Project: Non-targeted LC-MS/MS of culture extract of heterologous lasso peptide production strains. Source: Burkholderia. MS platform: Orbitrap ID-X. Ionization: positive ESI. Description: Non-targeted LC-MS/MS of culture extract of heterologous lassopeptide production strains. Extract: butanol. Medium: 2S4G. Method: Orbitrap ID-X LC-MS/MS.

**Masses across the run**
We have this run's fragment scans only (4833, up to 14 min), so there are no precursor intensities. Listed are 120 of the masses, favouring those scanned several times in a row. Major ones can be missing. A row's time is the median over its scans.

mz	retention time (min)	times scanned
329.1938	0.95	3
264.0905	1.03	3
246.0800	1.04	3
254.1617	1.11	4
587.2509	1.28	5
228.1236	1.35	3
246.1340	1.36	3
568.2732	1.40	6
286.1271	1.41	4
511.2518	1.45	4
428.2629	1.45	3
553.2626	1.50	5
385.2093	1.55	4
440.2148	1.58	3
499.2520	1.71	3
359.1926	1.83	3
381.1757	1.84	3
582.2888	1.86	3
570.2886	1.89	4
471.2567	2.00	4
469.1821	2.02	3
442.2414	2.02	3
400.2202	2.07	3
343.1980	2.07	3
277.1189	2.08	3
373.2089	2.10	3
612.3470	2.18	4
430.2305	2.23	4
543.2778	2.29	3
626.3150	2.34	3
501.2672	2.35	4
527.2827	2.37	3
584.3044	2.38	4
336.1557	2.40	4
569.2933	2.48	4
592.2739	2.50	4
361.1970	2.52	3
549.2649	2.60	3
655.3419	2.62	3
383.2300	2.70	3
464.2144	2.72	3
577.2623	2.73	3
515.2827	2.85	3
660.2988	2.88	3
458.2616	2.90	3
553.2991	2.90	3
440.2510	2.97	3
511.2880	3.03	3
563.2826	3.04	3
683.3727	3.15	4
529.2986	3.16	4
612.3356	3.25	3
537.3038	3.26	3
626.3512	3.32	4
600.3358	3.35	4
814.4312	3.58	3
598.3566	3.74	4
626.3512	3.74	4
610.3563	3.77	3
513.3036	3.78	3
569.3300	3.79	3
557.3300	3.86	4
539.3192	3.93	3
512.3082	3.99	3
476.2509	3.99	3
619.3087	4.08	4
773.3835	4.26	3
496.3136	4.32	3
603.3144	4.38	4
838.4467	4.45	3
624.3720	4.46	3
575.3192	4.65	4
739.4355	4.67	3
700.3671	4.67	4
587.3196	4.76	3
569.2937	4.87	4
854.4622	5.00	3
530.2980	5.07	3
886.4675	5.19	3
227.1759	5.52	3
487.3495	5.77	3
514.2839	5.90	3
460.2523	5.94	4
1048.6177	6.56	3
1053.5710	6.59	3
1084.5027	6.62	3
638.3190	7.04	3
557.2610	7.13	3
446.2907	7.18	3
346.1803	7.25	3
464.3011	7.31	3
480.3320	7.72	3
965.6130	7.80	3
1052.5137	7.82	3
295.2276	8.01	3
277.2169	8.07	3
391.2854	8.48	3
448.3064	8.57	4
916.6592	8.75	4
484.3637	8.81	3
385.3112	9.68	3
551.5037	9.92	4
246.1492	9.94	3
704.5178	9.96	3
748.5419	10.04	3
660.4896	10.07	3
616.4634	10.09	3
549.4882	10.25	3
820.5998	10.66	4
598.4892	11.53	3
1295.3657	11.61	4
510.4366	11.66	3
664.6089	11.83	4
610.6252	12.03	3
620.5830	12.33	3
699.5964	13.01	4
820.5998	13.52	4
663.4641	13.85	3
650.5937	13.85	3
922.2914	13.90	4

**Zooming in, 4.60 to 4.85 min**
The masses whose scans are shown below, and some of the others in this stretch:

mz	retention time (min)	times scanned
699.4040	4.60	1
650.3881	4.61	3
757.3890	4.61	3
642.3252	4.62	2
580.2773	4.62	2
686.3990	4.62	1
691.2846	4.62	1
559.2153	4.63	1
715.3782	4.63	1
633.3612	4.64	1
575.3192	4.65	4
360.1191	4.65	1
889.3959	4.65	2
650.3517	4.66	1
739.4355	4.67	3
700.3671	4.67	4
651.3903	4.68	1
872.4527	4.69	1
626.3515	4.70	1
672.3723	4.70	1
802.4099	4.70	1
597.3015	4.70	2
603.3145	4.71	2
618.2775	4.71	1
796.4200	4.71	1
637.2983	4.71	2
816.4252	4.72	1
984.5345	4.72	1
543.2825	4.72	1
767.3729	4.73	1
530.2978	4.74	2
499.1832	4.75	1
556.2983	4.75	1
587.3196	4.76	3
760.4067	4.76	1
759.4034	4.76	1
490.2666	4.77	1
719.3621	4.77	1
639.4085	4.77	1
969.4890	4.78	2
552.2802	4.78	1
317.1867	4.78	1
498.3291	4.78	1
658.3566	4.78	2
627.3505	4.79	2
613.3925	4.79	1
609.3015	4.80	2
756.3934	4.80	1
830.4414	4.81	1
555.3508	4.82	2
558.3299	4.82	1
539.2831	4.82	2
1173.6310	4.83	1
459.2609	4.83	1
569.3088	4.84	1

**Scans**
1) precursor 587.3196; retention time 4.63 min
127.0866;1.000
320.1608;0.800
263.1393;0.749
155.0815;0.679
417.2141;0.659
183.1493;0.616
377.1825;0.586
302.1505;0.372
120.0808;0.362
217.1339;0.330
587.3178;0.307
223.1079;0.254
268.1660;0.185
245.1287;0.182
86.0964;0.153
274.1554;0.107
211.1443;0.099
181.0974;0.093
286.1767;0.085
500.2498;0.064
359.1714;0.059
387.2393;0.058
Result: C29H43N6O7+; most likely C29H42N6O7 as [M+H]+. No structure assigned.
Annotated peaks:
  86.0964 C5H12N+
  120.0808 C8H10N+
  127.0866 C6H11N2O+
  155.0815 C7H11N2O2+
  181.0974 C9H13N2O2+
  183.1493 C10H19N2O+
  211.1443 C11H19N2O2+
  217.1339 C13H17N2O+
  223.1079 C11H15N2O3+
  245.1287 C14H17N2O2+
  263.1393 C14H19N2O3+
  268.1660 C13H22N3O3+
  274.1554 C15H20N3O2+
  286.1767 C13H24N3O4+
  302.1505 C16H20N3O3+
  320.1608 C16H22N3O4+
  359.1714 C18H23N4O4+
  377.1825 C18H25N4O5+
  417.2141 C21H29N4O5+
  500.2498 C25H34N5O6+
  587.3178 precursor

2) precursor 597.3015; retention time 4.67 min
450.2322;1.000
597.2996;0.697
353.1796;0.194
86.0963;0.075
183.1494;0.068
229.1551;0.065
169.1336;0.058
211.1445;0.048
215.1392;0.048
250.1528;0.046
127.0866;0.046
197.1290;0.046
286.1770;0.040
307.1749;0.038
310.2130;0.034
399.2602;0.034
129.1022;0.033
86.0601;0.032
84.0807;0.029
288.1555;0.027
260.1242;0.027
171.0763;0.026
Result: C28H42N6NaO7+; most likely C28H42N6O7 as [M+Na]+. No structure assigned.
Annotated peaks:
  86.0963 C5H12N+
  127.0866 C6H11N2O+
  169.1336 C9H17N2O+
  183.1494 C10H19N2O+
  197.1290 C10H17N2O2+
  211.1445 C11H19N2O2+
  215.1392 C10H19N2O3+
  229.1551 C11H21N2O3+
  250.1528 C11H21N3NaO2+
  353.1796 C14H26N4NaO5+
  450.2322 C19H33N5NaO6+
  597.2996 precursor

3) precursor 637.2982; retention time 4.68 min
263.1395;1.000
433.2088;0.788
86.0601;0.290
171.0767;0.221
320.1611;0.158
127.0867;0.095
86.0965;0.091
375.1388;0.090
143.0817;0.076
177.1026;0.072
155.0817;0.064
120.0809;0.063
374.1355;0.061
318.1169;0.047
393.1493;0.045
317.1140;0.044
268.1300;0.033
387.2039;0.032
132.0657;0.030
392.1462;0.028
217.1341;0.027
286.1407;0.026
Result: C32H41N6O8+; most likely C32H40N6O8 as [M+H]+. No structure assigned.
Possible structures for C32H40N6O8 [M+H]+ (probability):
  0.16 NCC(=O)NC(Cc1ccccc1)C(=O)N1CC(O)CC1C(=O)NCC(=O)N1CCCC1C(=O)NC(Cc1ccccc1)C(=O)O (in silico)
  0.84 other
Annotated peaks:
  86.0601 C4H8NO+
  86.0965 C5H12N+
  120.0809 C8H10N+
  127.0867 C6H11N2O+
  143.0817 C6H11N2O2+
  155.0817 C7H11N2O2+
  171.0767 C7H11N2O3+
  177.1026 C10H13N2O+
  263.1395 C14H19N2O3+
  320.1611 C16H22N3O4+
  374.1355 C18H20N3O6+
  433.2088 C21H29N4O6+

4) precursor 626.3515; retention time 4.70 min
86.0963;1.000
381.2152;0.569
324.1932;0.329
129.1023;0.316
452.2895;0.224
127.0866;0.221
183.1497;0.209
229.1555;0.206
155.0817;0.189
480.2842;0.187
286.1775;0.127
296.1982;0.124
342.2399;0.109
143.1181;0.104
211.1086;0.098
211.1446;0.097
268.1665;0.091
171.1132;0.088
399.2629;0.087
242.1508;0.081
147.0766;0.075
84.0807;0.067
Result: C28H48N7O9+; most likely C28H47N7O9 as [M+H]+. No structure assigned.
Annotated peaks:
  84.0807 C5H10N+
  86.0963 C5H12N+
  127.0866 C6H11N2O+
  129.1023 C6H13N2O+
  143.1181 C7H15N2O+
  147.0766 C5H11N2O3+
  155.0817 C7H11N2O2+
  171.1132 C8H15N2O2+
  183.1497 C10H19N2O+
  211.1086 C10H15N2O3+
  211.1446 C11H19N2O2+
  229.1555 C11H21N2O3+
  242.1508 C11H20N3O3+
  268.1665 C13H22N3O3+
  286.1775 C14H20N7+
  381.2152 C20H31NO6+•

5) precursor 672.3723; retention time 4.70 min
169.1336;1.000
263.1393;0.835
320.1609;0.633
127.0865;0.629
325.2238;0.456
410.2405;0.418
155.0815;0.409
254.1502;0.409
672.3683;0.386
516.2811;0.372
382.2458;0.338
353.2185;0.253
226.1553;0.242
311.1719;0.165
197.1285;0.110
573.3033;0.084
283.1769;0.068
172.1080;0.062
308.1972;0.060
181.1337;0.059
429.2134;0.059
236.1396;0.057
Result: Small ions: 172.1080 C7H14N3O2+, 169.1336 C9H17N2O+, 155.0815 C7H11N2O2+, 127.0865 C6H11N2O+.

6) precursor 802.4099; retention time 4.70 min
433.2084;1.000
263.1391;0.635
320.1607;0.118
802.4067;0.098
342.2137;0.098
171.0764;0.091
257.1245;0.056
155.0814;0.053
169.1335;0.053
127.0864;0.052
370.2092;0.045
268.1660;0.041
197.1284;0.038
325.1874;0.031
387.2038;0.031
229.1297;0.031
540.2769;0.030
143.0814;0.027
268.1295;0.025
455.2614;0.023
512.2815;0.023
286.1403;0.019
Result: Tentative composition C37H56N9O11+.
Annotated peaks:
  127.0864 C6H11N2O+
  155.0814 C7H11N2O2+
  169.1335 C9H17N2O+
  171.0764 C7H11N2O3+
  257.1245 C10H17N4O4+
  263.1391 C14H19N2O3+
  268.1660 C13H22N3O3+
  802.4067 precursor

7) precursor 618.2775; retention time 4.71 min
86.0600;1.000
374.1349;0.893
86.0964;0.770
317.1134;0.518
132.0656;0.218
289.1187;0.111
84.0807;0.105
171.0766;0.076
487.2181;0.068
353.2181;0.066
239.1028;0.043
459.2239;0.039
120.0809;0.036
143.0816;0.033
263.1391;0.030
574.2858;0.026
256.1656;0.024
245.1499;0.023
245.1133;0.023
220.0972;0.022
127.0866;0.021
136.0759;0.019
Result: Small ions: 171.0766 C7H11N2O3+, 132.0656 C5H10NO3+, 86.0964 C5H12N+, 86.0600 C4H8NO+, 84.0807 C5H10N+. Often a marker: 86.0964 (leucine or isoleucine immonium); isomers are possible.

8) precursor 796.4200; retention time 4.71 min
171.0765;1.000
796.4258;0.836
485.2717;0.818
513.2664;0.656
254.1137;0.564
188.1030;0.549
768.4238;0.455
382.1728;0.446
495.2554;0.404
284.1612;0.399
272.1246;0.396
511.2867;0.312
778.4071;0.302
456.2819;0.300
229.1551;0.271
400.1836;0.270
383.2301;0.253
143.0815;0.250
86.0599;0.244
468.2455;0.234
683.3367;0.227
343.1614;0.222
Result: Precursor loses H2O to 778.4071, CO to 768.4238. Small ions: 171.0765 C7H11N2O3+, 143.0815 C6H11N2O2+, 86.0599 C4H8NO+.

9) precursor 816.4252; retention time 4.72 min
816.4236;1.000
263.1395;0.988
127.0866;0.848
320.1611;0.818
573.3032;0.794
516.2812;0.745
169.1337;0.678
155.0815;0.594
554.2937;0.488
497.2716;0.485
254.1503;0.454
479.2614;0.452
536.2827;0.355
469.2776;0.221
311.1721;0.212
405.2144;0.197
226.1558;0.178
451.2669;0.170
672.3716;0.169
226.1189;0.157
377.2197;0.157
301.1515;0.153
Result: Small ions: 169.1337 C9H17N2O+, 155.0815 C7H11N2O2+, 127.0866 C6H11N2O+.

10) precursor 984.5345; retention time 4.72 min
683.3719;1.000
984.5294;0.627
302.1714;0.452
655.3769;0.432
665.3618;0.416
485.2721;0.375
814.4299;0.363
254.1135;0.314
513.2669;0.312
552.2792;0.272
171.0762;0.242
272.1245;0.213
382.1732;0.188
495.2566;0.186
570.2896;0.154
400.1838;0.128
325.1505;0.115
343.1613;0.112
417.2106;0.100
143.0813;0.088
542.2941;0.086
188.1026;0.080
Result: Small ions: 171.0762 C7H11N2O3+, 143.0813 C6H11N2O2+.

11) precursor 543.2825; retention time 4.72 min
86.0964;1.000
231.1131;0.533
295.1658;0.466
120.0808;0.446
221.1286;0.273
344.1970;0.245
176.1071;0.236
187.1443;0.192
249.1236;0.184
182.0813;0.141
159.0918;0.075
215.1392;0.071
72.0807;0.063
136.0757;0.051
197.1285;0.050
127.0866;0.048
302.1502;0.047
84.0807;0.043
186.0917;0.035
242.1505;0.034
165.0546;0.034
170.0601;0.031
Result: C28H39N4O7+; most likely C28H38N4O7 as [M+H]+. No structure assigned. Likely class: Carboxylic acids and derivatives.
Possible structures for C28H38N4O7 [M+H]+ (probability):
  0.11 CC(C)CC(NC(=O)C(NC(=O)C(N)Cc1ccccc1)C(C)O)C(=O)NC(Cc1ccc(O)cc1)C(=O)O (in silico)
  0.89 other
Annotated peaks:
  72.0807 C4H10N+
  84.0807 C5H10N+
  86.0964 C5H12N+
  120.0808 C8H10N+
  127.0866 C6H11N2O+
  136.0757 C8H10NO+
  159.0918 C10H11N2+
  176.1071 C11H14NO+
  182.0813 C9H12NO3+
  187.1443 C9H19N2O2+
  197.1285 C10H17N2O2+
  215.1392 C10H19N2O3+
  221.1286 C12H17N2O2+
  231.1131 C13H15N2O2+
  249.1236 C13H17N2O3+
  295.1658 C15H23N2O4+
  302.1502 C16H20N3O3+
  344.1970 C19H26N3O3+

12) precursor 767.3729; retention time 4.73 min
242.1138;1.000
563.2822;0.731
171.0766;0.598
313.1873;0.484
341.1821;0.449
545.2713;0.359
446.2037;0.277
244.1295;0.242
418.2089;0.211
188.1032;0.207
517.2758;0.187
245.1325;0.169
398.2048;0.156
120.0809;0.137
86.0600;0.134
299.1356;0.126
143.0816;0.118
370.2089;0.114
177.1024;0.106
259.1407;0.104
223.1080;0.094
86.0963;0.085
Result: Small ions: 171.0766 C7H11N2O3+, 143.0816 C6H11N2O2+, 120.0809 C8H10N+, 86.0963 C5H12N+, 86.0600 C4H8NO+.

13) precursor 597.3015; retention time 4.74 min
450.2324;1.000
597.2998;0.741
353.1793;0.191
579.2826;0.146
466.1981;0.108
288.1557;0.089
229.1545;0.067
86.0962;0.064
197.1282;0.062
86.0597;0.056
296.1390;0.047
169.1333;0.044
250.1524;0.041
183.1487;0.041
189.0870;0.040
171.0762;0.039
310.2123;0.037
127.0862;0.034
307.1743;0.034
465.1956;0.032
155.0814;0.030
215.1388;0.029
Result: C28H42N6NaO7+; most likely C28H42N6O7 as [M+Na]+. No structure assigned.
Annotated peaks:
  86.0597 C4H8NO+
  86.0962 C5H12N+
  169.1333 C9H17N2O+
  183.1487 C10H19N2O+
  197.1282 C10H17N2O2+
  229.1545 C11H21N2O3+
  250.1524 C11H21N3NaO2+
  288.1557 C12H22N3O5+
  296.1390 C17H18N3O2+
  450.2324 C19H33N5NaO6+
  466.1981 C25H28N3O6+
  597.2998 precursor

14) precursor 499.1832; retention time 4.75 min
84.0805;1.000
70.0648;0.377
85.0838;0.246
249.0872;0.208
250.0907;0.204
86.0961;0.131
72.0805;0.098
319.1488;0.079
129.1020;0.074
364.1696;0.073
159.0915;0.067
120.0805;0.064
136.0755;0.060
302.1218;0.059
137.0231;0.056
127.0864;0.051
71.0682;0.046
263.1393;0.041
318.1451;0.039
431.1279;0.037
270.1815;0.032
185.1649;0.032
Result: Candidate ion formulas, none certain: C24H27N4O8+ 0.09. Small ions: 159.0915 C10H11N2+, 136.0755 C8H10NO+, 129.1020 C6H13N2O+, 127.0864 C6H11N2O+, 120.0805 C8H10N+, 86.0961 C5H12N+, 84.0805 C5H10N+, 72.0805 C4H10N+, 70.0648 C4H8N+. Often a marker: 84.0805 (lysine or pipecolate immonium), 70.0648 (proline immonium); isomers are possible.

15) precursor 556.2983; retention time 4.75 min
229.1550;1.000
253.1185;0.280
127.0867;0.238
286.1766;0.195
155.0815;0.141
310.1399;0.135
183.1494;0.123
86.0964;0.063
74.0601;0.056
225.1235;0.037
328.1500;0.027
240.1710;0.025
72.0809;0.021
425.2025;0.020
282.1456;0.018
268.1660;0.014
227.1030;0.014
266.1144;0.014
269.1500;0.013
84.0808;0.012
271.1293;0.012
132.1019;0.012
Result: C25H42N5O9+; most likely C25H41N5O9 as [M+H]+. No structure assigned. Likely class: Polypeptides.
Annotated peaks:
  74.0601 C3H8NO+
  86.0964 C5H12N+
  127.0867 C6H11N2O+
  155.0815 C7H11N2O2+
  183.1494 C10H19N2O+
  229.1550 C11H21N2O3+
  253.1185 C12H17N2O4+
  286.1766 C13H24N3O4+
  310.1399 C14H20N3O5+

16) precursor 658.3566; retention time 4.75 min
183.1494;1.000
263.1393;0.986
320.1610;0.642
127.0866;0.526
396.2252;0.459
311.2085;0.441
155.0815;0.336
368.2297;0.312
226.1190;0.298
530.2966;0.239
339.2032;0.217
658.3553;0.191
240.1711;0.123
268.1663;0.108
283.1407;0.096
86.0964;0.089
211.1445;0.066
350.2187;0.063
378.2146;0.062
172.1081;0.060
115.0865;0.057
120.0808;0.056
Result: C32H48N7O8+; most likely C32H47N7O8 as [M+H]+. No structure assigned. Likely class: Polypeptides.
Annotated peaks:
  86.0964 C5H12N+
  115.0865 C5H11N2O+
  120.0808 C8H10N+
  127.0866 C6H11N2O+
  155.0815 C7H11N2O2+
  172.1081 C7H14N3O2+
  183.1494 C10H19N2O+
  211.1445 C11H19N2O2+
  226.1190 C10H16N3O3+
  240.1711 C12H22N3O2+
  263.1393 C14H19N2O3+
  268.1663 C13H22N3O3+
  283.1407 C12H19N4O4+
  311.2085 C15H27N4O3+
  339.2032 C16H27N4O4+
  368.2297 C17H30N5O4+
  378.2146 C18H28N5O4+
  396.2252 C18H30N5O5+
  530.2966 C27H40N5O6+
  658.3553 precursor

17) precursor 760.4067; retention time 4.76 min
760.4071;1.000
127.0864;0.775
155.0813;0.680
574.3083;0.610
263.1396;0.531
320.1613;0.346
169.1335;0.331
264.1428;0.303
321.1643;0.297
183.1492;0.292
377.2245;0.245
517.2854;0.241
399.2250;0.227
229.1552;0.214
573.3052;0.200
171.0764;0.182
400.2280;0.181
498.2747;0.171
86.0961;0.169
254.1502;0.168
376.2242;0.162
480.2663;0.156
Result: Small ions: 171.0764 C7H11N2O3+, 169.1335 C9H17N2O+, 155.0813 C7H11N2O2+, 127.0864 C6H11N2O+, 86.0961 C5H12N+. Often a marker: 86.0961 (leucine or isoleucine immonium); isomers are possible.

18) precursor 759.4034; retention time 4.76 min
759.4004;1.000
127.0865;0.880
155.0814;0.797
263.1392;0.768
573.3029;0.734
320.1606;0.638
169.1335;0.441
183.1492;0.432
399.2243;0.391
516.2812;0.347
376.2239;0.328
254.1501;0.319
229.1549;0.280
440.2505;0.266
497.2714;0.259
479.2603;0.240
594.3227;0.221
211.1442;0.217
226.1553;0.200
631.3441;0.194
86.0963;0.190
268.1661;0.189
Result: Candidate ion formulas, none certain: C35H59N4O14+ 0.12. Small ions: 169.1335 C9H17N2O+, 155.0814 C7H11N2O2+, 127.0865 C6H11N2O+, 86.0963 C5H12N+. Often a marker: 86.0963 (leucine or isoleucine immonium); isomers are possible.

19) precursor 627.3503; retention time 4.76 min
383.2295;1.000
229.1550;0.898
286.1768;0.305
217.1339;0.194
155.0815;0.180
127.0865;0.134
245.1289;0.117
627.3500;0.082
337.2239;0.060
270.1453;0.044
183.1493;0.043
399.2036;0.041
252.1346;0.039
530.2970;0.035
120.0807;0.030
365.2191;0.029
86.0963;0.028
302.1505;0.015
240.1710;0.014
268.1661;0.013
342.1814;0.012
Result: Likely Isoleucine, L-prolyl-phenylalanyl-prolylglycyl-prolyl-, CCC(C)C(NC(=O)C1CCCN1C(=O)CNC(=O)C1CCCN1C(=O)C(Cc1ccccc1)NC(=O)C1CCCN1)C(=O)O or a close isomer (C32H46N6O7, [M+H]+). Likely class: Polypeptides.
Annotated peaks:
  127.0865 C6H11N2O+
  155.0815 C7H11N2O2+
  183.1493 C10H19N2O+
  217.1339 C13H17N2O+
  229.1550 C11H21N2O3+
  245.1289 C14H17N2O2+
  270.1453 C12H20N3O4+
  286.1768 C13H24N3O4+
  337.2239 C17H29N4O3+
  383.2295 C18H31N4O5+
  399.2036 C21H27N4O4+
  627.3500 precursor

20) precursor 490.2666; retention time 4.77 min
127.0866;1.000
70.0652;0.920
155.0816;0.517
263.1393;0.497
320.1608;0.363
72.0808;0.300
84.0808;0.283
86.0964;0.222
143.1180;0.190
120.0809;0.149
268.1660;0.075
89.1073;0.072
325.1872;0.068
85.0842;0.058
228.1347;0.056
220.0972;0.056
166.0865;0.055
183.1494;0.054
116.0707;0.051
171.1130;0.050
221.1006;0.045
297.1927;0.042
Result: Tentatively CC(C)CC(NC(=O)C1CCCN1C(=O)CN)C(=O)NCC(=O)NC(Cc1ccccc1)C(=O)O or a related isomer (C24H35N5O6, [M+H]+). Likely class: Polypeptides.
Annotated peaks:
  70.0652 C4H8N+
  72.0808 C4H10N+
  84.0808 C5H10N+
  86.0964 C5H12N+
  89.1073 C4H13N2+
  116.0707 C5H10NO2+
  120.0809 C8H10N+
  127.0866 C6H11N2O+
  143.1180 C7H15N2O+
  155.0816 C7H11N2O2+
  166.0865 C9H12NO2+
  171.1130 C8H15N2O2+
  183.1494 C10H19N2O+
  220.0972 C12H14NO3+
  228.1347 C10H18N3O3+
  263.1393 C14H19N2O3+
  268.1660 C13H22N3O3+
  297.1927 C14H25N4O3+
  320.1608 C16H22N3O4+
  325.1872 C15H25N4O4+

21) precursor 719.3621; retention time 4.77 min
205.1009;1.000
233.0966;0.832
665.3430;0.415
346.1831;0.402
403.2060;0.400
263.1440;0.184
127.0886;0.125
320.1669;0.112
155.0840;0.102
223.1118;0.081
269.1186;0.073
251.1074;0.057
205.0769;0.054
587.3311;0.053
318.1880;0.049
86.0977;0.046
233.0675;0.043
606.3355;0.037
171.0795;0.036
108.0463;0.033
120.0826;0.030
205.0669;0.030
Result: Tentative composition C34H51N6O11+.
Annotated peaks:
  205.0769 C14H9N2+
  205.1009 C16H13+
  223.1118 C16H15O+
  233.0675 C10H9N4O3+
  233.0966 C17H13O+
  251.1074 C17H15O2+
  263.1440 C19H19O+
  346.1831 C11H28N3O9+

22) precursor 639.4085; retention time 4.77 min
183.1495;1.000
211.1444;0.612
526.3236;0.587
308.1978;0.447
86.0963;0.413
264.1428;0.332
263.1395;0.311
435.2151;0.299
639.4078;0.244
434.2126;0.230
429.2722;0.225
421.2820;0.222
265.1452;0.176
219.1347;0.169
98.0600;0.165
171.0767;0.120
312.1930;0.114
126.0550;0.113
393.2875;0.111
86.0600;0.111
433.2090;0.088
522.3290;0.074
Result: C31H55N6O8+; most likely C31H54N6O8 as [M+H]+. No structure assigned. Likely class: Polypeptides.
Annotated peaks:
  86.0600 C4H8NO+
  86.0963 C5H12N+
  98.0600 C5H8NO+
  126.0550 C6H8NO2+
  171.0767 C7H11N2O3+
  183.1495 C10H19N2O+
  211.1444 C11H19N2O2+
  263.1395 C14H19N2O3+
  265.1452 C16H17N4+
  308.1978 C16H26N3O3+
  421.2820 C22H37N4O4+
  434.2126 C16H30N6O8+•
  522.3290 C26H44N5O6+
  526.3236 C25H44N5O7+
  639.4078 precursor

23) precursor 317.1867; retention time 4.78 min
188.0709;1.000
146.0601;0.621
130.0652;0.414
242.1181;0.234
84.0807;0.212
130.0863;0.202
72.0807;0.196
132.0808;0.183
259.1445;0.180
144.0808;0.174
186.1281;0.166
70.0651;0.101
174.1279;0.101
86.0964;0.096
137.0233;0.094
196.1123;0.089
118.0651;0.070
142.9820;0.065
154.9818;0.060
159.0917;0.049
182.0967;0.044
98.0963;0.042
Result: C18H25N2O3+; most likely C18H24N2O3 as [M+H]+. No structure assigned. Likely class: Carboxylic acids and derivatives.
Annotated peaks:
  70.0651 C4H8N+
  72.0807 C4H10N+
  84.0807 C5H10N+
  86.0964 C5H12N+
  98.0963 C6H12N+
  118.0651 C8H8N+
  130.0652 C9H8N+
  130.0863 C6H12NO2+
  132.0808 C9H10N+
  137.0233 C7H5O3+
  144.0808 C10H10N+
  146.0601 C9H8NO+
  159.0917 C10H11N2+
  174.1279 C12H16N+
  182.0967 C13H12N+
  186.1281 C13H16N+
  188.0709 C11H10NO2+
  196.1123 C14H14N+
  242.1181 C15H16NO2+
  259.1445 C15H19N2O2+

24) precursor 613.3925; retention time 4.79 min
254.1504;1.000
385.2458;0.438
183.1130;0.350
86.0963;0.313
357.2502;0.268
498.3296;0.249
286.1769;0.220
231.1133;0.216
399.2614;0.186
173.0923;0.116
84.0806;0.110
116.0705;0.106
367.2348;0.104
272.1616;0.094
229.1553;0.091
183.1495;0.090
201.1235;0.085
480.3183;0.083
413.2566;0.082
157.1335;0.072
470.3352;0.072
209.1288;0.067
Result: C29H53N6O8+; most likely C29H52N6O8 as [M+H]+. No structure assigned.
Annotated peaks:
  84.0806 C5H10N+
  86.0963 C5H12N+
  116.0705 C5H10NO2+
  157.1335 C8H17N2O+
  173.0923 C7H13N2O3+
  183.1130 C9H15N2O2+
  183.1495 C10H19N2O+
  201.1235 C9H17N2O3+
  209.1288 C11H17N2O2+
  229.1553 C11H21N2O3+
  231.1133 C13H15N2O2+
  254.1504 C12H20N3O3+
  286.1769 C13H24N3O4+
  357.2502 C17H33N4O4+
  367.2348 C18H31N4O4+
  385.2458 C18H33N4O5+
  399.2614 C19H35N4O5+
  480.3183 C24H42N5O5+
  498.3296 C24H44N5O6+

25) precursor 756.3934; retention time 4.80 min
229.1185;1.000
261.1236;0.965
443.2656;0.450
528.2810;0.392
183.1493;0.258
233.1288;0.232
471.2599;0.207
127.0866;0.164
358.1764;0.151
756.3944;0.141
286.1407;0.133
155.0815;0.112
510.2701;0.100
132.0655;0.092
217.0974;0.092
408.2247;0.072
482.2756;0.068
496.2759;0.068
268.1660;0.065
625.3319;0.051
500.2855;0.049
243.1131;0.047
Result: Tentative composition C37H54N7O10+. Another ion of the same compound would help confirm this.
Annotated peaks:
  127.0866 C6H11N2O+
  132.0655 C5H10NO3+
  155.0815 C7H11N2O2+
  183.1493 C10H19N2O+
  217.0974 C12H13N2O2+
  229.1185 C10H17N2O4+
  233.1288 C13H17N2O2+
  243.1131 C14H15N2O2+
  261.1236 C14H17N2O3+
  268.1660 C13H22N3O3+
  496.2759 C23H38N5O7+
  756.3944 precursor

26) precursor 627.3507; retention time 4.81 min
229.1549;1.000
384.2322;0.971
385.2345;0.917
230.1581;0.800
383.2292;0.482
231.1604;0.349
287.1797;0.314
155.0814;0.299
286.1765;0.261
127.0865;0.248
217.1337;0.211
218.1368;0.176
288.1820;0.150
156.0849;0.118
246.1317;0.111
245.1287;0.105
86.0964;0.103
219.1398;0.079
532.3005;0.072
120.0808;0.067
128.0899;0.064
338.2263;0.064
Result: Tentatively Isoleucine, L-prolyl-phenylalanyl-prolylglycyl-prolyl-, CCC(C)C(NC(=O)C1CCCN1C(=O)CNC(=O)C1CCCN1C(=O)C(Cc1ccccc1)NC(=O)C1CCCN1)C(=O)O or a related isomer (C32H46N6O7, [M+H]+). Likely class: Polypeptides.
Annotated peaks:
  86.0964 C5H12N+
  120.0808 C8H10N+
  127.0865 C6H11N2O+
  155.0814 C7H11N2O2+
  217.1337 C13H17N2O+
  229.1549 C11H21N2O3+
  245.1287 C14H17N2O2+
  286.1765 C13H24N3O4+
  287.1797 C22H23+
  383.2292 C18H31N4O5+
  384.2322 C27H30NO+

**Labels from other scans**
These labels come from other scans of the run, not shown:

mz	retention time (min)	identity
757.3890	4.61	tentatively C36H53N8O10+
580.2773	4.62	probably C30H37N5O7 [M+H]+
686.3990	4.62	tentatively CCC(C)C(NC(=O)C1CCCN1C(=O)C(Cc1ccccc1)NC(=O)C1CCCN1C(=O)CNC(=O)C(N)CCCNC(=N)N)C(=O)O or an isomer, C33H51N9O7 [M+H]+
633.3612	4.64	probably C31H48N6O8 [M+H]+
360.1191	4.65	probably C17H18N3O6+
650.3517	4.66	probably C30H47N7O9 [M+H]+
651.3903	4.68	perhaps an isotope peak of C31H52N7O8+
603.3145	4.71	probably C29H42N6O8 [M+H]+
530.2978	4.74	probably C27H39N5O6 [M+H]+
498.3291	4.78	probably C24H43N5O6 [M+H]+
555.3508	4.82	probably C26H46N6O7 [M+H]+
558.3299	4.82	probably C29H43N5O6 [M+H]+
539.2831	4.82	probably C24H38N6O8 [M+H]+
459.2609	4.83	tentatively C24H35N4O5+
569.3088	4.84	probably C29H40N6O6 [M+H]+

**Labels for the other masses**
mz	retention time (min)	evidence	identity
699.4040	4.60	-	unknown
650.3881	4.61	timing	probably [M+NH4]+ of the molecule that gives 633.3612 (C31H48N6O8)
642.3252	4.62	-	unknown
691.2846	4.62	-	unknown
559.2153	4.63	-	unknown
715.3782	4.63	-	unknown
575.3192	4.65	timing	probably [M+H]+ of the molecule that gives 597.3015 (C28H42N6O7)
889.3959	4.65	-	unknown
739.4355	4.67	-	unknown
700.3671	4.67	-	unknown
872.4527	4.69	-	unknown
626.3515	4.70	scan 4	probably C28H47N7O9 [M+H]+
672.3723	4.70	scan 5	unknown
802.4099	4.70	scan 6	tentatively C37H56N9O11+
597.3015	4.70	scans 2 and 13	probably C28H42N6O7 [M+Na]+
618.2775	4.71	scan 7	unknown
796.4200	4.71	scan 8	unknown
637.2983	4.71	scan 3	probably C32H40N6O8 [M+H]+
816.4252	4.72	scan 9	unknown
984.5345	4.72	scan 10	unknown
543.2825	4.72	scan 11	probably C28H38N4O7 [M+H]+
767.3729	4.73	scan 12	unknown
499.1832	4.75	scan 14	unknown
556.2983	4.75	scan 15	probably C25H41N5O9 [M+H]+
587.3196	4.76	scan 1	probably C29H42N6O7 [M+H]+
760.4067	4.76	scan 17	unknown
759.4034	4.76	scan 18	unknown
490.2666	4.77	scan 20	tentatively CC(C)CC(NC(=O)C1CCCN1C(=O)CN)C(=O)NCC(=O)NC(Cc1ccccc1)C(=O)O or an isomer, C24H35N5O6 [M+H]+
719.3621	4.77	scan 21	tentatively C34H51N6O11+
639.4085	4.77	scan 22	probably C31H54N6O8 [M+H]+
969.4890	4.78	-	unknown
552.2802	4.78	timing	probably [M+Na]+ of the molecule that gives 530.2978 (C27H39N5O6)
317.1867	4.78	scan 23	probably C18H24N2O3 [M+H]+
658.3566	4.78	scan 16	probably C32H47N7O8 [M+H]+
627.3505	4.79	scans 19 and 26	likely Isoleucine, L-prolyl-phenylalanyl-prolylglycyl-prolyl- or an isomer, C32H46N6O7 [M+H]+
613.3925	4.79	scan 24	probably C29H52N6O8 [M+H]+
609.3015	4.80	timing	probably [M+Na]+ of the molecule that gives 587.3196 (C29H42N6O7)
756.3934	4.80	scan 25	tentatively C37H54N7O10+
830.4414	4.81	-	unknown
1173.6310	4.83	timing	probably [2M+H]+ of the molecule that gives 587.3196 (C29H42N6O7)

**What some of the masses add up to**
- At 4.64 min, 2 masses probably come from one molecule, C31H48N6O8: 633.3612 [M+H]+ and 650.3881 [M+NH4]+.
- At 4.70 min, 2 masses probably come from one molecule, C28H42N6O7: 597.3015 [M+Na]+ and 575.3192 [M+H]+.
- At 4.74 min, 2 masses probably come from one molecule, C27H39N5O6: 530.2978 [M+H]+ and 552.2802 [M+Na]+.
- At 4.76 min, 3 masses probably come from one molecule, C29H42N6O7: 587.3196 [M+H]+, 609.3015 [M+Na]+ and 1173.6310 [2M+H]+.